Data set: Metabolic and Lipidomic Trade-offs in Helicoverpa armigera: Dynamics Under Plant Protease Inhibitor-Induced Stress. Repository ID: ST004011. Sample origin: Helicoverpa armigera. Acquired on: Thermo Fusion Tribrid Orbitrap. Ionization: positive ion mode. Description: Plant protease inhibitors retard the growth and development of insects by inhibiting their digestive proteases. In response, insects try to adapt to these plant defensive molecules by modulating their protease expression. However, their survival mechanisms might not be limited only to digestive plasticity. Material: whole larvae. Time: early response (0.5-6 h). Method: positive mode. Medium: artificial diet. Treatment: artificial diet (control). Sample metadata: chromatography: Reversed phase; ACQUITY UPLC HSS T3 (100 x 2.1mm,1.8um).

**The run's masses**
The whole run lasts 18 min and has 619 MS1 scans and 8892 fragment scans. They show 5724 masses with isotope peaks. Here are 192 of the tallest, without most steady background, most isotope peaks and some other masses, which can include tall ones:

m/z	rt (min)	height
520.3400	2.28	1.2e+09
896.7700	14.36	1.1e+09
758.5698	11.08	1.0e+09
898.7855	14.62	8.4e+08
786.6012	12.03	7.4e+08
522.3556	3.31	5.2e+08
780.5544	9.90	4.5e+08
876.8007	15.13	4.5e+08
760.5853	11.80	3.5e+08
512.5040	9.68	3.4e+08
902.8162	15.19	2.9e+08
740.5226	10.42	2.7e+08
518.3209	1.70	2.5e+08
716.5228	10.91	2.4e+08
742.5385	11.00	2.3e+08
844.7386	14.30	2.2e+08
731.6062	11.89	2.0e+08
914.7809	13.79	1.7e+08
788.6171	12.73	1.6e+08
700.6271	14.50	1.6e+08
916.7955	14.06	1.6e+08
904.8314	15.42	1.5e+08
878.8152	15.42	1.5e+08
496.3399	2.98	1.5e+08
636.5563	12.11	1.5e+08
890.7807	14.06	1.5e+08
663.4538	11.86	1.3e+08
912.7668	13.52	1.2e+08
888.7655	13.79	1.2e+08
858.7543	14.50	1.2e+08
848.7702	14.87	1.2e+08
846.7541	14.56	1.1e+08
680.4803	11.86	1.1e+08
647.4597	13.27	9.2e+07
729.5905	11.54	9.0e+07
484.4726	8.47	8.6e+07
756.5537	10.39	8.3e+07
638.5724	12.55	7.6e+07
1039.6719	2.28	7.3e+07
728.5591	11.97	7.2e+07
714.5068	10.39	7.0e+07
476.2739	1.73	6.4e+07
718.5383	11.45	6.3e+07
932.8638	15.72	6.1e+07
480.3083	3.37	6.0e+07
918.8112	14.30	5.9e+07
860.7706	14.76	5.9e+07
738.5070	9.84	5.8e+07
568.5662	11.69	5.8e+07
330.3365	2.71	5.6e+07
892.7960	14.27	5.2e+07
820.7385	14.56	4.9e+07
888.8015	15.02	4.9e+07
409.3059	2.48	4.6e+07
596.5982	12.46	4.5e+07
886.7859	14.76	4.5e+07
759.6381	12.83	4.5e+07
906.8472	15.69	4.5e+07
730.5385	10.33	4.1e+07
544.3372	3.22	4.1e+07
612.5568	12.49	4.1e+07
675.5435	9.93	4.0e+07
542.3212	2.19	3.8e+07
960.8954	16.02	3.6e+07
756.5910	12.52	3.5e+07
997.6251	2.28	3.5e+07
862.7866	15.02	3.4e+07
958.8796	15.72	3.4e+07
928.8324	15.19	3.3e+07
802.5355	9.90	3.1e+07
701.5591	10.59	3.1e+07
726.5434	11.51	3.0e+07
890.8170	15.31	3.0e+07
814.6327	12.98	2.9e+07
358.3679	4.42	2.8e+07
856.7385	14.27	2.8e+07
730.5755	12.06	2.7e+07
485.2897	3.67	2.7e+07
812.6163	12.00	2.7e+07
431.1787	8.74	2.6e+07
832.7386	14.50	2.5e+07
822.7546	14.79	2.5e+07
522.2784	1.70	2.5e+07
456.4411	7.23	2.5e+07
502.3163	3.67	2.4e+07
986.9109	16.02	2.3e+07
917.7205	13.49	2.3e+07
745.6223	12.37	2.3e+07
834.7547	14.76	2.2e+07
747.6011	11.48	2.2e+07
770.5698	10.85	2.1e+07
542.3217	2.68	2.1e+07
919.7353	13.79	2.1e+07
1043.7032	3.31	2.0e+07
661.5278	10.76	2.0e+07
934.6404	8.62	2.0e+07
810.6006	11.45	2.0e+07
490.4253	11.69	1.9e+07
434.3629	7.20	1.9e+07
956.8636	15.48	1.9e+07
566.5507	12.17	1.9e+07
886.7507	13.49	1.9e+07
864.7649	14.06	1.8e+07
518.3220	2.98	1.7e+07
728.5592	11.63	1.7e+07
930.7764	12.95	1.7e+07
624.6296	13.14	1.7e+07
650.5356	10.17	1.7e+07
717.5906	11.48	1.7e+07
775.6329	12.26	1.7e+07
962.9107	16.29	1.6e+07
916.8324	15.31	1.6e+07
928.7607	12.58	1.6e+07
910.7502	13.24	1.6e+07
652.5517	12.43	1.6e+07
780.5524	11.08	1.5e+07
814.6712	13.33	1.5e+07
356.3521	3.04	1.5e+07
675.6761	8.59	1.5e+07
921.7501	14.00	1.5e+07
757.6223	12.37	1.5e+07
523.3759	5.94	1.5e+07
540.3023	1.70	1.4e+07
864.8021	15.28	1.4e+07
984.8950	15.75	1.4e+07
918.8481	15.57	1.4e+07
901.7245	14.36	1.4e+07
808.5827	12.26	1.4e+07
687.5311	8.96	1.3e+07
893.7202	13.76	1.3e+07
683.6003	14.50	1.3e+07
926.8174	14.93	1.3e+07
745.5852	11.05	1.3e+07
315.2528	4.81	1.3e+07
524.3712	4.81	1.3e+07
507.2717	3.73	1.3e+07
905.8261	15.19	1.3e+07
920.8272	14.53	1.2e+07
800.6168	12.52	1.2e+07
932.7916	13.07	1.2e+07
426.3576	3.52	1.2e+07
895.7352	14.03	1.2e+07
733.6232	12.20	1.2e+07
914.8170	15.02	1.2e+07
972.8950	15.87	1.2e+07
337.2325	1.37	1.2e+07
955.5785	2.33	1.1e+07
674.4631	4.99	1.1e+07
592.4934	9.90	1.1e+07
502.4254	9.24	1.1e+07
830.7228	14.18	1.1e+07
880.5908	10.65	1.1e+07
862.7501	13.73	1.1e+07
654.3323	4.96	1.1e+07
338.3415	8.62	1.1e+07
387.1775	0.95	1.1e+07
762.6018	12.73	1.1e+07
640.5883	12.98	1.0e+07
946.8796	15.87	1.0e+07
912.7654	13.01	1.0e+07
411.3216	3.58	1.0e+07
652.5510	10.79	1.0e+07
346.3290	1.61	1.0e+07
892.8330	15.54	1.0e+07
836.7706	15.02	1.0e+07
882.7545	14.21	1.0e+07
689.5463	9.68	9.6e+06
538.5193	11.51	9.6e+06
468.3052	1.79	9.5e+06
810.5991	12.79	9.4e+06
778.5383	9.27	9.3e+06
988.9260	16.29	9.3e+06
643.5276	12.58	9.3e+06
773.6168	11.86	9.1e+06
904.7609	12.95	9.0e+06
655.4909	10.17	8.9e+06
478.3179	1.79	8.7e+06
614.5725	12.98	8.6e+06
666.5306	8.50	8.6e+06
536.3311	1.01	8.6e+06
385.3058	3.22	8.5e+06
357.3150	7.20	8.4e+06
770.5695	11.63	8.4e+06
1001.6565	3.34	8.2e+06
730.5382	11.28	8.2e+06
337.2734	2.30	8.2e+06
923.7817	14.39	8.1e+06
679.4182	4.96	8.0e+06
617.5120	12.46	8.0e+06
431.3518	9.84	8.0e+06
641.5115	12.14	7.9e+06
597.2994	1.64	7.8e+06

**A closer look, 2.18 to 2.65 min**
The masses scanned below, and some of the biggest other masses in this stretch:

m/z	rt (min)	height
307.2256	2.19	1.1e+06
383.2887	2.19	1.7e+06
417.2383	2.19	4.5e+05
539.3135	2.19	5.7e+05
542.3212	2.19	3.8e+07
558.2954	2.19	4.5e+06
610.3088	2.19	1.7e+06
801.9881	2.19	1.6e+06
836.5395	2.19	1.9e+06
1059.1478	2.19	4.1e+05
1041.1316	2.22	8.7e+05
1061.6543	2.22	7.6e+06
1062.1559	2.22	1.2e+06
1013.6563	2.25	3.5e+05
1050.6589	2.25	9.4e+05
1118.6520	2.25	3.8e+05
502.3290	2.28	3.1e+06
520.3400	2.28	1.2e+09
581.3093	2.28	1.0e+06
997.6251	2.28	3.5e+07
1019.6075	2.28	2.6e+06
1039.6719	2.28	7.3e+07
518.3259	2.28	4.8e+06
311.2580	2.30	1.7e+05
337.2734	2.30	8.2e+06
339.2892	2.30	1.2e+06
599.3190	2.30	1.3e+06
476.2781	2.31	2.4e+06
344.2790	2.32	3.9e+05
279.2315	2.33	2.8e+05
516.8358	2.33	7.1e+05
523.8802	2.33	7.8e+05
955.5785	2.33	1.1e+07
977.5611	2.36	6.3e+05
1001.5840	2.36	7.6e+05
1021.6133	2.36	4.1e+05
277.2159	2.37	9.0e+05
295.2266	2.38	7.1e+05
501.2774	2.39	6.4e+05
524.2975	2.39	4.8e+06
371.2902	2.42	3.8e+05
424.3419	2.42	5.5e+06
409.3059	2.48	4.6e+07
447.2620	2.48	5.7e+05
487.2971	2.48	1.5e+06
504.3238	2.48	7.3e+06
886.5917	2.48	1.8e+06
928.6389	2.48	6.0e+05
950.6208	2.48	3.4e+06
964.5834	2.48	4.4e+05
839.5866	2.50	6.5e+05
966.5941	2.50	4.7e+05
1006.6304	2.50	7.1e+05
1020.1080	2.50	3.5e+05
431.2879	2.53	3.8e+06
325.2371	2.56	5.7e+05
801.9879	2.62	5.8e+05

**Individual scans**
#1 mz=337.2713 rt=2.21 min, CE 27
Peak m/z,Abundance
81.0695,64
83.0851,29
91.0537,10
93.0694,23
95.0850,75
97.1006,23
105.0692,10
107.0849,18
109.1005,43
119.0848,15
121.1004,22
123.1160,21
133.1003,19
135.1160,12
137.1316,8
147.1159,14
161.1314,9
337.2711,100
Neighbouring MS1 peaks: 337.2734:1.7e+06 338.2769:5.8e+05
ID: Candidate ion formulas, none certain: C19H38NaO3+ 0.15. Small ions: 161.1314 C12H17+, 147.1159 C11H15+, 137.1316 C10H17+, 135.1160 C10H15+, 133.1003 C10H13+, 123.1160 C9H15+, 121.1004 C9H13+, 119.0848 C9H11+, 109.1005 C8H13+, 107.0849 C8H11+, 105.0692 C8H9+, 97.1006 C7H13+, 95.0850 C7H11+, 93.0694 C7H9+, 91.0537 C7H7+, 83.0851 C6H11+, 81.0695 C6H9+.

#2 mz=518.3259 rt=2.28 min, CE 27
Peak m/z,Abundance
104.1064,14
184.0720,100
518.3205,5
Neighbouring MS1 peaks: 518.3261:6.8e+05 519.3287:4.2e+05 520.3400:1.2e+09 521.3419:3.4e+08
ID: Fragments are those of a lysophosphatidylcholine. Mass fits LPC 18:3, C26H48NO7P, as [M+H]+. The chain is known only by its carbons and double bonds.
Annotated peaks:
  104.1064 C5H14NO+
  184.0720 C5H15NO4P+
  518.3205 C26H49NO7P+ (precursor)

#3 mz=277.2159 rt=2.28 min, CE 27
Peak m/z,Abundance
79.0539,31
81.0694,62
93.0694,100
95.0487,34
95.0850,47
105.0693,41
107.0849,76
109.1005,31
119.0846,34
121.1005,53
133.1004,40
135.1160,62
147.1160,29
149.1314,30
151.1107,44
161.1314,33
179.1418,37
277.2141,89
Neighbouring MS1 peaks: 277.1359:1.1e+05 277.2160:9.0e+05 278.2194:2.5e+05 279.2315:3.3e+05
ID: The ion is C18H29O2+.
Annotated peaks:
  79.0539 C6H7+
  81.0694 C6H9+
  93.0694 C7H9+
  95.0487 C6H7O+
  95.0850 C7H11+
  105.0693 C8H9+
  107.0849 C8H11+
  109.1005 C8H13+
  119.0846 C9H11+
  121.1005 C9H13+
  133.1004 C10H13+
  135.1160 C10H15+
  147.1160 C11H15+
  149.1314 C11H17+
  151.1107 C10H15O+
  161.1314 C12H17+
  179.1418 C12H19O+ (C6H10O lost)
  277.2141 C18H29O2+ (precursor)

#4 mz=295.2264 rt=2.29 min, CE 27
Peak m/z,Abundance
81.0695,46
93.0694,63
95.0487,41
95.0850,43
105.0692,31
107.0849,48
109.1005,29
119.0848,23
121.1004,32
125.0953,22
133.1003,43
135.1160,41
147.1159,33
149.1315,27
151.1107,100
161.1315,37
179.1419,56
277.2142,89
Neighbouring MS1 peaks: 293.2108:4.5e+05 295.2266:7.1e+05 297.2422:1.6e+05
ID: The ion is C18H31O3+.
Annotated peaks:
  81.0695 C6H9+
  93.0694 C7H9+
  95.0487 C6H7O+
  95.0850 C7H11+
  105.0692 C8H9+
  107.0849 C8H11+
  109.1005 C8H13+
  119.0848 C9H11+
  121.1004 C9H13+
  125.0953 C8H13O+
  133.1003 C10H13+
  135.1160 C10H15+
  147.1159 C11H15+
  149.1315 C11H17+
  151.1107 C10H15O+
  161.1315 C12H17+
  179.1419 C12H19O+
  277.2142 C18H29O2+ (H2O lost)

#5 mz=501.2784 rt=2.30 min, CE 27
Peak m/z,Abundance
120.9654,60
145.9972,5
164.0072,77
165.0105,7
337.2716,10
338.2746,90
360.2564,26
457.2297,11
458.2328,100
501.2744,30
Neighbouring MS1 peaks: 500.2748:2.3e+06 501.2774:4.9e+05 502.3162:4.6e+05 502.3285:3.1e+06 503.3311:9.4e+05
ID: The ion is C23H44NNaO7P+. What was isolated is the M+1 isotope of that ion.

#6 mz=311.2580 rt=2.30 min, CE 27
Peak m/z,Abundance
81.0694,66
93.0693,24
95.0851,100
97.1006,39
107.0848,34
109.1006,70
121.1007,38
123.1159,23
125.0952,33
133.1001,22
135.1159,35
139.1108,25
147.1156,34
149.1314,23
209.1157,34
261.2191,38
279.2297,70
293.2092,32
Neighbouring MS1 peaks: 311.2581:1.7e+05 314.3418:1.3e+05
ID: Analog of FA 18:2;O; mass difference +14.0157, +CH2. Ion C19H35O3+, neutral C19H34O3. The formula is firmer than the structure.
Annotated peaks:
  81.0694 C6H9+
  93.0693 C7H9+
  95.0851 C7H11+
  97.1006 C7H13+
  107.0848 C8H11+
  109.1006 C8H13+
  121.1007 C9H13+
  123.1159 C9H15+
  125.0952 C8H13O+
  133.1001 C10H13+
  135.1159 C10H15+
  139.1108 C9H15O+
  147.1156 C11H15+
  149.1314 C11H17+
  261.2191 C18H29O+
  279.2297 C18H31O2+ (CH4O lost)

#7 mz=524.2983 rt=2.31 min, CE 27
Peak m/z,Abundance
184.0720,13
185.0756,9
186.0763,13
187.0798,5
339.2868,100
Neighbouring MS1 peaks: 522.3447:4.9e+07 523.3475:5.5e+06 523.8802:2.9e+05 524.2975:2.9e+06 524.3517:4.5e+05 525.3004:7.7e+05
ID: [M+H]+ of LPS 18:1, C24H46NO9P.
Annotated peaks:
  184.0720 C5H15NO4P+
  339.2868 C21H39O3+

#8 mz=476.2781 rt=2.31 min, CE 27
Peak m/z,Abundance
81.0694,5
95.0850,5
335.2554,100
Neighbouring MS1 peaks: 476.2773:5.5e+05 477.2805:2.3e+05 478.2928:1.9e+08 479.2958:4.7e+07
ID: lysophosphatidylethanolamine; LPE 18:3; C23H42NO7P; [M+H]+.
Annotated peaks:
  81.0694 C6H9+
  95.0850 C7H11+
  335.2554 C21H35O3+

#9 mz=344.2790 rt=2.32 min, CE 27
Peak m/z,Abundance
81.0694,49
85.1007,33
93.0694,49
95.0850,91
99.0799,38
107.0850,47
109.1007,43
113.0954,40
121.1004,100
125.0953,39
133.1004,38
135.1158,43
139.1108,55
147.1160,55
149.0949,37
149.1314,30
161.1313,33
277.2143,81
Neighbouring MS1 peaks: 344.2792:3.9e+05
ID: The ion is C19H38NO4+.
Annotated peaks:
  81.0694 C6H9+
  85.1007 C6H13+
  93.0694 C7H9+
  95.0850 C7H11+
  99.0799 C6H11O+
  107.0850 C8H11+
  109.1007 C8H13+
  113.0954 C7H13O+
  121.1004 C9H13+
  125.0953 C8H13O+
  133.1004 C10H13+
  135.1158 C10H15+
  139.1108 C9H15O+
  147.1160 C11H15+
  149.0949 C10H13O+
  149.1314 C11H17+
  161.1313 C12H17+
  277.2143 C18H29O2+

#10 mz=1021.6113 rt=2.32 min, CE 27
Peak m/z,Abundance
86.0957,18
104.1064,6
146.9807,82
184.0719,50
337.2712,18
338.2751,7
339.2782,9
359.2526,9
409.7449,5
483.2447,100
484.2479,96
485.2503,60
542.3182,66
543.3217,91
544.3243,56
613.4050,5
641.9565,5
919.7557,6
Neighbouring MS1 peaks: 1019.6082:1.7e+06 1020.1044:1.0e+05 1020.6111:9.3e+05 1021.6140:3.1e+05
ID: Small ions: 104.1064 C5H14NO+, 86.0957 C5H12N+.

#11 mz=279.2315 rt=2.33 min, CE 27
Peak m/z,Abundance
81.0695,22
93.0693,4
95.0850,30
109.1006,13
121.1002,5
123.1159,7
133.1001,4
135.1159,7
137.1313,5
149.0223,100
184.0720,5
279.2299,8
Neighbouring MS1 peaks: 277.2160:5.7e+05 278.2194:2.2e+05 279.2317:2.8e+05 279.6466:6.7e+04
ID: The ion is C18H31O2+. Some main peaks are unassigned, so the spectrum may be mixed.

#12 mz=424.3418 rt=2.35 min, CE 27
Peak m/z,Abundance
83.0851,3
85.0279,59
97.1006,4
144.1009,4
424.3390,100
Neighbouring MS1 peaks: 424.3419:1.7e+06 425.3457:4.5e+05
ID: The ion is C25H46NO4+.
Annotated peaks:
  83.0851 C6H11+
  85.0279 C4H5O2+
  97.1006 C7H13+
  144.1009 C7H14NO2+
  424.3390 C25H46NO4+ (precursor)

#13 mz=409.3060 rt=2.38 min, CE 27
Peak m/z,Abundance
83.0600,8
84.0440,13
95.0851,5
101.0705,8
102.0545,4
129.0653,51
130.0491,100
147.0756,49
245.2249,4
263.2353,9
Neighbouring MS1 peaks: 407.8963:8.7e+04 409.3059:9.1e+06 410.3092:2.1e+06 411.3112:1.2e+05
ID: C23H41N2O4+; most likely C23H40N2O4 as [M+H]+. No structure assigned.
Annotated peaks:
  83.0600 C4H7N2+
  84.0440 C4H6NO+
  95.0851 C7H11+
  101.0705 C4H9N2O+
  102.0545 C4H8NO2+
  129.0653 C5H9N2O2+
  130.0491 C5H8NO3+
  147.0756 C5H11N2O3+
  245.2249 C18H29+
  263.2353 C18H31O+

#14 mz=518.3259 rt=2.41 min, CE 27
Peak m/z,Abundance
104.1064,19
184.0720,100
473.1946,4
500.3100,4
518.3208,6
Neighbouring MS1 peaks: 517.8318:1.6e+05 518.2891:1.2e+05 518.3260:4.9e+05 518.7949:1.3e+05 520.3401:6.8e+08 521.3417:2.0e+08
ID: [M+H]+ of LPC 18:3, C26H48NO7P (rule-based lipid annotation).
Annotated peaks:
  104.1064 C5H14NO+
  184.0720 C5H15NO4P+
  500.3100 C26H47NO6P+ (H2O lost)
  518.3208 C26H49NO7P+ (precursor)

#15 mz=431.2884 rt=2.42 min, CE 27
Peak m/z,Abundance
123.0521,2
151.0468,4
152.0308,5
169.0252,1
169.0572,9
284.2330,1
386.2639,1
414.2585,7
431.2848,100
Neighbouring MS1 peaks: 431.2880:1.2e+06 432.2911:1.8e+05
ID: Elutes with scan 13, and the two masses fit one molecule, C23H40N2O4, as [M+H]+ there and [M+Na]+ here. The ion is then C23H40N2NaO4+.
Annotated peaks:
  123.0521 C4H8N2NaO+
  151.0468 C5H8N2NaO2+
  152.0308 C5H7NNaO3+
  169.0572 C5H10N2NaO3+
  284.2330 C18H31NNa+
  386.2639 C22H37NNaO3+ (CH3NO lost)
  414.2585 C23H37NNaO4+ (NH3 lost)
  431.2848 C23H40N2NaO4+ (precursor)

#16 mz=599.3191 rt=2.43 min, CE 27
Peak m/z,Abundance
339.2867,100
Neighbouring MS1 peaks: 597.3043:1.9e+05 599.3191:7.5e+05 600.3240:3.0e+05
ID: C27H52O12P+; most likely C27H51O12P as [M+H]+. No structure assigned.
Annotated peaks:
  339.2867 C21H39O3+

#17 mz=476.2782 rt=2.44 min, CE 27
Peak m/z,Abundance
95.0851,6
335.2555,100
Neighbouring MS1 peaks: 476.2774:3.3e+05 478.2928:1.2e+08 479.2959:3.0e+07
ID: Lipid: LPE 18:3 (C23H42NO7P, [M+H]+). The chain is known only by its carbons and double bonds.
Annotated peaks:
  95.0851 C7H11+
  335.2555 C21H35O3+

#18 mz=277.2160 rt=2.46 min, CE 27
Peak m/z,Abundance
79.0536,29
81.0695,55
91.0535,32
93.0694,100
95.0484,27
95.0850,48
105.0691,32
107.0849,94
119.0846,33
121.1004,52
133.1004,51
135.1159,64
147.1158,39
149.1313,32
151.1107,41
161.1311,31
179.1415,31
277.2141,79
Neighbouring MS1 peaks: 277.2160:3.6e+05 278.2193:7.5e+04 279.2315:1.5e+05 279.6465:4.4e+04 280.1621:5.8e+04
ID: The ion is C18H29O2+.
Annotated peaks:
  79.0536 C6H7+
  81.0695 C6H9+
  91.0535 C7H7+
  93.0694 C7H9+
  95.0484 C6H7O+
  95.0850 C7H11+
  105.0691 C8H9+
  107.0849 C8H11+
  119.0846 C9H11+
  121.1004 C9H13+
  133.1004 C10H13+
  135.1159 C10H15+
  147.1158 C11H15+
  149.1313 C11H17+
  151.1107 C10H15O+
  161.1311 C12H17+
  179.1415 C12H19O+ (C6H10O lost)
  277.2141 C18H29O2+ (precursor)

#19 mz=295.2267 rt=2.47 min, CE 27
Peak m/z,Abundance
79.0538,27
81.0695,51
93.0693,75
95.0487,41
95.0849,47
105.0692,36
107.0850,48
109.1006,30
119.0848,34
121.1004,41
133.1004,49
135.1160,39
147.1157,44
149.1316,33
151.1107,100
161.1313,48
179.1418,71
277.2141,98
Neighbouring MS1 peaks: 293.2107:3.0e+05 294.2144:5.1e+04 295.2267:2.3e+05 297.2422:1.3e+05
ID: The ion is C18H31O3+.
Annotated peaks:
  79.0538 C6H7+
  81.0695 C6H9+
  93.0693 C7H9+
  95.0487 C6H7O+
  95.0849 C7H11+
  105.0692 C8H9+
  107.0850 C8H11+
  109.1006 C8H13+
  119.0848 C9H11+
  121.1004 C9H13+
  133.1004 C10H13+
  135.1160 C10H15+
  147.1157 C11H15+
  149.1316 C11H17+
  151.1107 C10H15O+
  161.1313 C12H17+
  179.1418 C12H19O+
  277.2141 C18H29O2+ (H2O lost)

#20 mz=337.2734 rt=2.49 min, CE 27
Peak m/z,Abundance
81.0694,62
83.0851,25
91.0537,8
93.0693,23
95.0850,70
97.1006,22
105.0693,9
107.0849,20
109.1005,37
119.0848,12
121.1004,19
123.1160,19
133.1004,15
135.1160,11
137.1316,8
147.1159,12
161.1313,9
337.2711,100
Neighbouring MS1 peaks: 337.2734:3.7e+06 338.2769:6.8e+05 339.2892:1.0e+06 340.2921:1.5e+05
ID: The ion is C21H37O3+.
Annotated peaks:
  81.0694 C6H9+
  83.0851 C6H11+
  91.0537 C7H7+
  93.0693 C7H9+
  95.0850 C7H11+
  97.1006 C7H13+
  105.0693 C8H9+
  107.0849 C8H11+
  109.1005 C8H13+
  119.0848 C9H11+
  121.1004 C9H13+
  123.1160 C9H15+
  133.1004 C10H13+
  135.1160 C10H15+
  137.1316 C10H17+
  147.1159 C11H15+
  161.1313 C12H17+
  337.2711 C21H37O3+ (precursor)

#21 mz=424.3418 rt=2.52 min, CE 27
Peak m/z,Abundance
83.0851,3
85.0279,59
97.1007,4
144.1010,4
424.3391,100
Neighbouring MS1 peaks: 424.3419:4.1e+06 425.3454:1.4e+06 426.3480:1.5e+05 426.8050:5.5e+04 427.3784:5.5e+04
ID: The ion is C25H46NO4+.
Annotated peaks:
  83.0851 C6H11+
  85.0279 C4H5O2+
  97.1007 C7H13+
  144.1010 C7H14NO2+
  424.3391 C25H46NO4+ (precursor)

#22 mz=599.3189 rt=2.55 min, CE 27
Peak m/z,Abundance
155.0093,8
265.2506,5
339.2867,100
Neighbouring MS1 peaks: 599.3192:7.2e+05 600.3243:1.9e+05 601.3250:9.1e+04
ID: C27H52O12P+; most likely C27H51O12P as [M+H]+. No structure assigned.
Annotated peaks:
  155.0093 C3H8O5P+
  265.2506 C18H33O+
  339.2867 C21H39O3+

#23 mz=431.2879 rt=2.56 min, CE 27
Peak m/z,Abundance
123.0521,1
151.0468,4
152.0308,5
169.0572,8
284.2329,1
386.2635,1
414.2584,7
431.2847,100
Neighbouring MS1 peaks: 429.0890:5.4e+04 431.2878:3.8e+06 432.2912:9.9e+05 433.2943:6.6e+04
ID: Elutes with scan 13, and together they fit one molecule, C23H40N2O4, as [M+H]+ there and [M+Na]+ here. That would make the ion C23H40N2NaO4+.
Annotated peaks:
  123.0521 C4H8N2NaO+
  151.0468 C5H8N2NaO2+
  152.0308 C5H7NNaO3+
  169.0572 C5H10N2NaO3+
  284.2329 C18H31NNa+
  386.2635 C22H37NNaO3+ (CH3NO lost)
  414.2584 C23H37NNaO4+ (NH3 lost)
  431.2847 C23H40N2NaO4+ (precursor)

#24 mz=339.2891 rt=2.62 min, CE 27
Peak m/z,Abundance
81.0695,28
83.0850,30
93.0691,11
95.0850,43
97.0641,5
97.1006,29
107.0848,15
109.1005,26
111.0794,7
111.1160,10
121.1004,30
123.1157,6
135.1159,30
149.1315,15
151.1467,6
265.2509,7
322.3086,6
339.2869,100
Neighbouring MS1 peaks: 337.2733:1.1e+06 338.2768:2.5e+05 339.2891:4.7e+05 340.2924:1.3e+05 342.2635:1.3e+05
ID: The ion is C21H39O3+. May be an in-source fragment.
Annotated peaks:
  81.0695 C6H9+
  83.0850 C6H11+
  93.0691 C7H9+
  95.0850 C7H11+
  97.0641 C6H9O+
  97.1006 C7H13+
  107.0848 C8H11+
  109.1005 C8H13+
  111.0794 C7H11O+
  111.1160 C8H15+
  121.1004 C9H13+
  123.1157 C9H15+
  135.1159 C10H15+
  149.1315 C11H17+
  151.1467 C11H19+
  265.2509 C18H33O+ (C3H6O2 lost)
  339.2869 C21H39O3+ (precursor)

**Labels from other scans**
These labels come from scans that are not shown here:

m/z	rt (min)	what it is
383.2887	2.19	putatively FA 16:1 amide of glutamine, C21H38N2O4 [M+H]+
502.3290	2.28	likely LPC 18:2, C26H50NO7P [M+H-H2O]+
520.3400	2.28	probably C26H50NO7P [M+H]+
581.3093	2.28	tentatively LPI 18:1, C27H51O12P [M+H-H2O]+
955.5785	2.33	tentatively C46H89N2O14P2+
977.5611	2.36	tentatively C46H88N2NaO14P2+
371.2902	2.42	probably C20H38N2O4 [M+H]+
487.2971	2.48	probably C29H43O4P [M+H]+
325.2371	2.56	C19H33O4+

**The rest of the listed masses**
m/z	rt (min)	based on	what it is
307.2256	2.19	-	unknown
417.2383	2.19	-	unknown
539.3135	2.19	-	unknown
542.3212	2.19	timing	probably [M+Na]+ of the molecule that gives 520.3400 (C26H50NO7P)
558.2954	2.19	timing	probably [M+K]+ of the molecule that gives 520.3400 (C26H50NO7P)
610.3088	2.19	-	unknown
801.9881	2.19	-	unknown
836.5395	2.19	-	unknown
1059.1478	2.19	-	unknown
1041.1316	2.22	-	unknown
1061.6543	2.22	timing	probably [2M+Na]+ of the molecule that gives 502.3290 (likely LPC 18:2)
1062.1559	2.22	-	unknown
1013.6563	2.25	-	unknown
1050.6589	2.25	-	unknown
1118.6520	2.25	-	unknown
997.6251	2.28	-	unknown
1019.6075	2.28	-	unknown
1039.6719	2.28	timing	probably [2M+H]+ of the molecule that gives 520.3400 (C26H50NO7P)
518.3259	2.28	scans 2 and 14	LPC 18:3, C26H48NO7P [M+H]+
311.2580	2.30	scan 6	C19H35O3+
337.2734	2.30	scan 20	C21H37O3+
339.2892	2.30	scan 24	C21H39O3+
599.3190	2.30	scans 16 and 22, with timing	probably [M+H]+ of the molecule that gives 581.3093 (tentatively LPI 18:1)
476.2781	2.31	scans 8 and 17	LPE 18:3, C23H42NO7P [M+H]+
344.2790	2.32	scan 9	C19H38NO4+
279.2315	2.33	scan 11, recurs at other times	probably C18H31O2+ (the spectrum may be mixed) (perhaps background, or a peak's tail)
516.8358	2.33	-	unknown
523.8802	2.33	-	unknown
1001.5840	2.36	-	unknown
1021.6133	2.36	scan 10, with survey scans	probably an isotope peak of 1019.6075
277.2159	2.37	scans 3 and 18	C18H29O2+
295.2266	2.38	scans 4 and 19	C18H31O3+
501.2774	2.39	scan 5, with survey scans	probably an isotope peak of 500.2748
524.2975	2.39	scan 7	LPS 18:1, C24H46NO9P [M+H]+
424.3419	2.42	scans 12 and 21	C25H46NO4+
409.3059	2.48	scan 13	probably C23H40N2O4 [M+H]+
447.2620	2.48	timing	probably [M+K]+ of the molecule that gives 409.3059 (C23H40N2O4)
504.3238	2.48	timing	probably [M+NH4]+ of the molecule that gives 487.2971 (C29H43O4P)
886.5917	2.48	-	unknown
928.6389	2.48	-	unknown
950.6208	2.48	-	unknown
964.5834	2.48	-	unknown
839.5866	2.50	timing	probably [2M+Na]+ of the molecule that gives 409.3059 (C23H40N2O4)
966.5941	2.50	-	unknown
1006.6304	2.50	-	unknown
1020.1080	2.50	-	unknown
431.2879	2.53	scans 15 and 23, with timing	probably [M+Na]+ of the molecule that gives 409.3059 (C23H40N2O4)
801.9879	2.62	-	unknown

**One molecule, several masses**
- At 2.28 min, 2 masses probably come from one molecule, likely LPC 18:2 (C26H50NO7P): 502.3290 [M+H-H2O]+ and 1061.6543 [2M+Na]+.
- At 2.28 min, 2 masses probably come from one molecule, tentatively LPI 18:1 (C27H51O12P): 581.3093 [M+H-H2O]+ and 599.3190 [M+H]+.
- At 2.28 min, 4 masses probably come from one molecule, C26H50NO7P: 520.3400 [M+H]+, 542.3212 [M+Na]+, 558.2954 [M+K]+ and 1039.6719 [2M+H]+.
- At 2.48 min, 4 masses probably come from one molecule, C23H40N2O4: 409.3059 [M+H]+, 431.2879 [M+Na]+, 447.2620 [M+K]+ and 839.5866 [2M+Na]+.
- At 2.48 min, 2 masses probably come from one molecule, C29H43O4P: 487.2971 [M+H]+ and 504.3238 [M+NH4]+.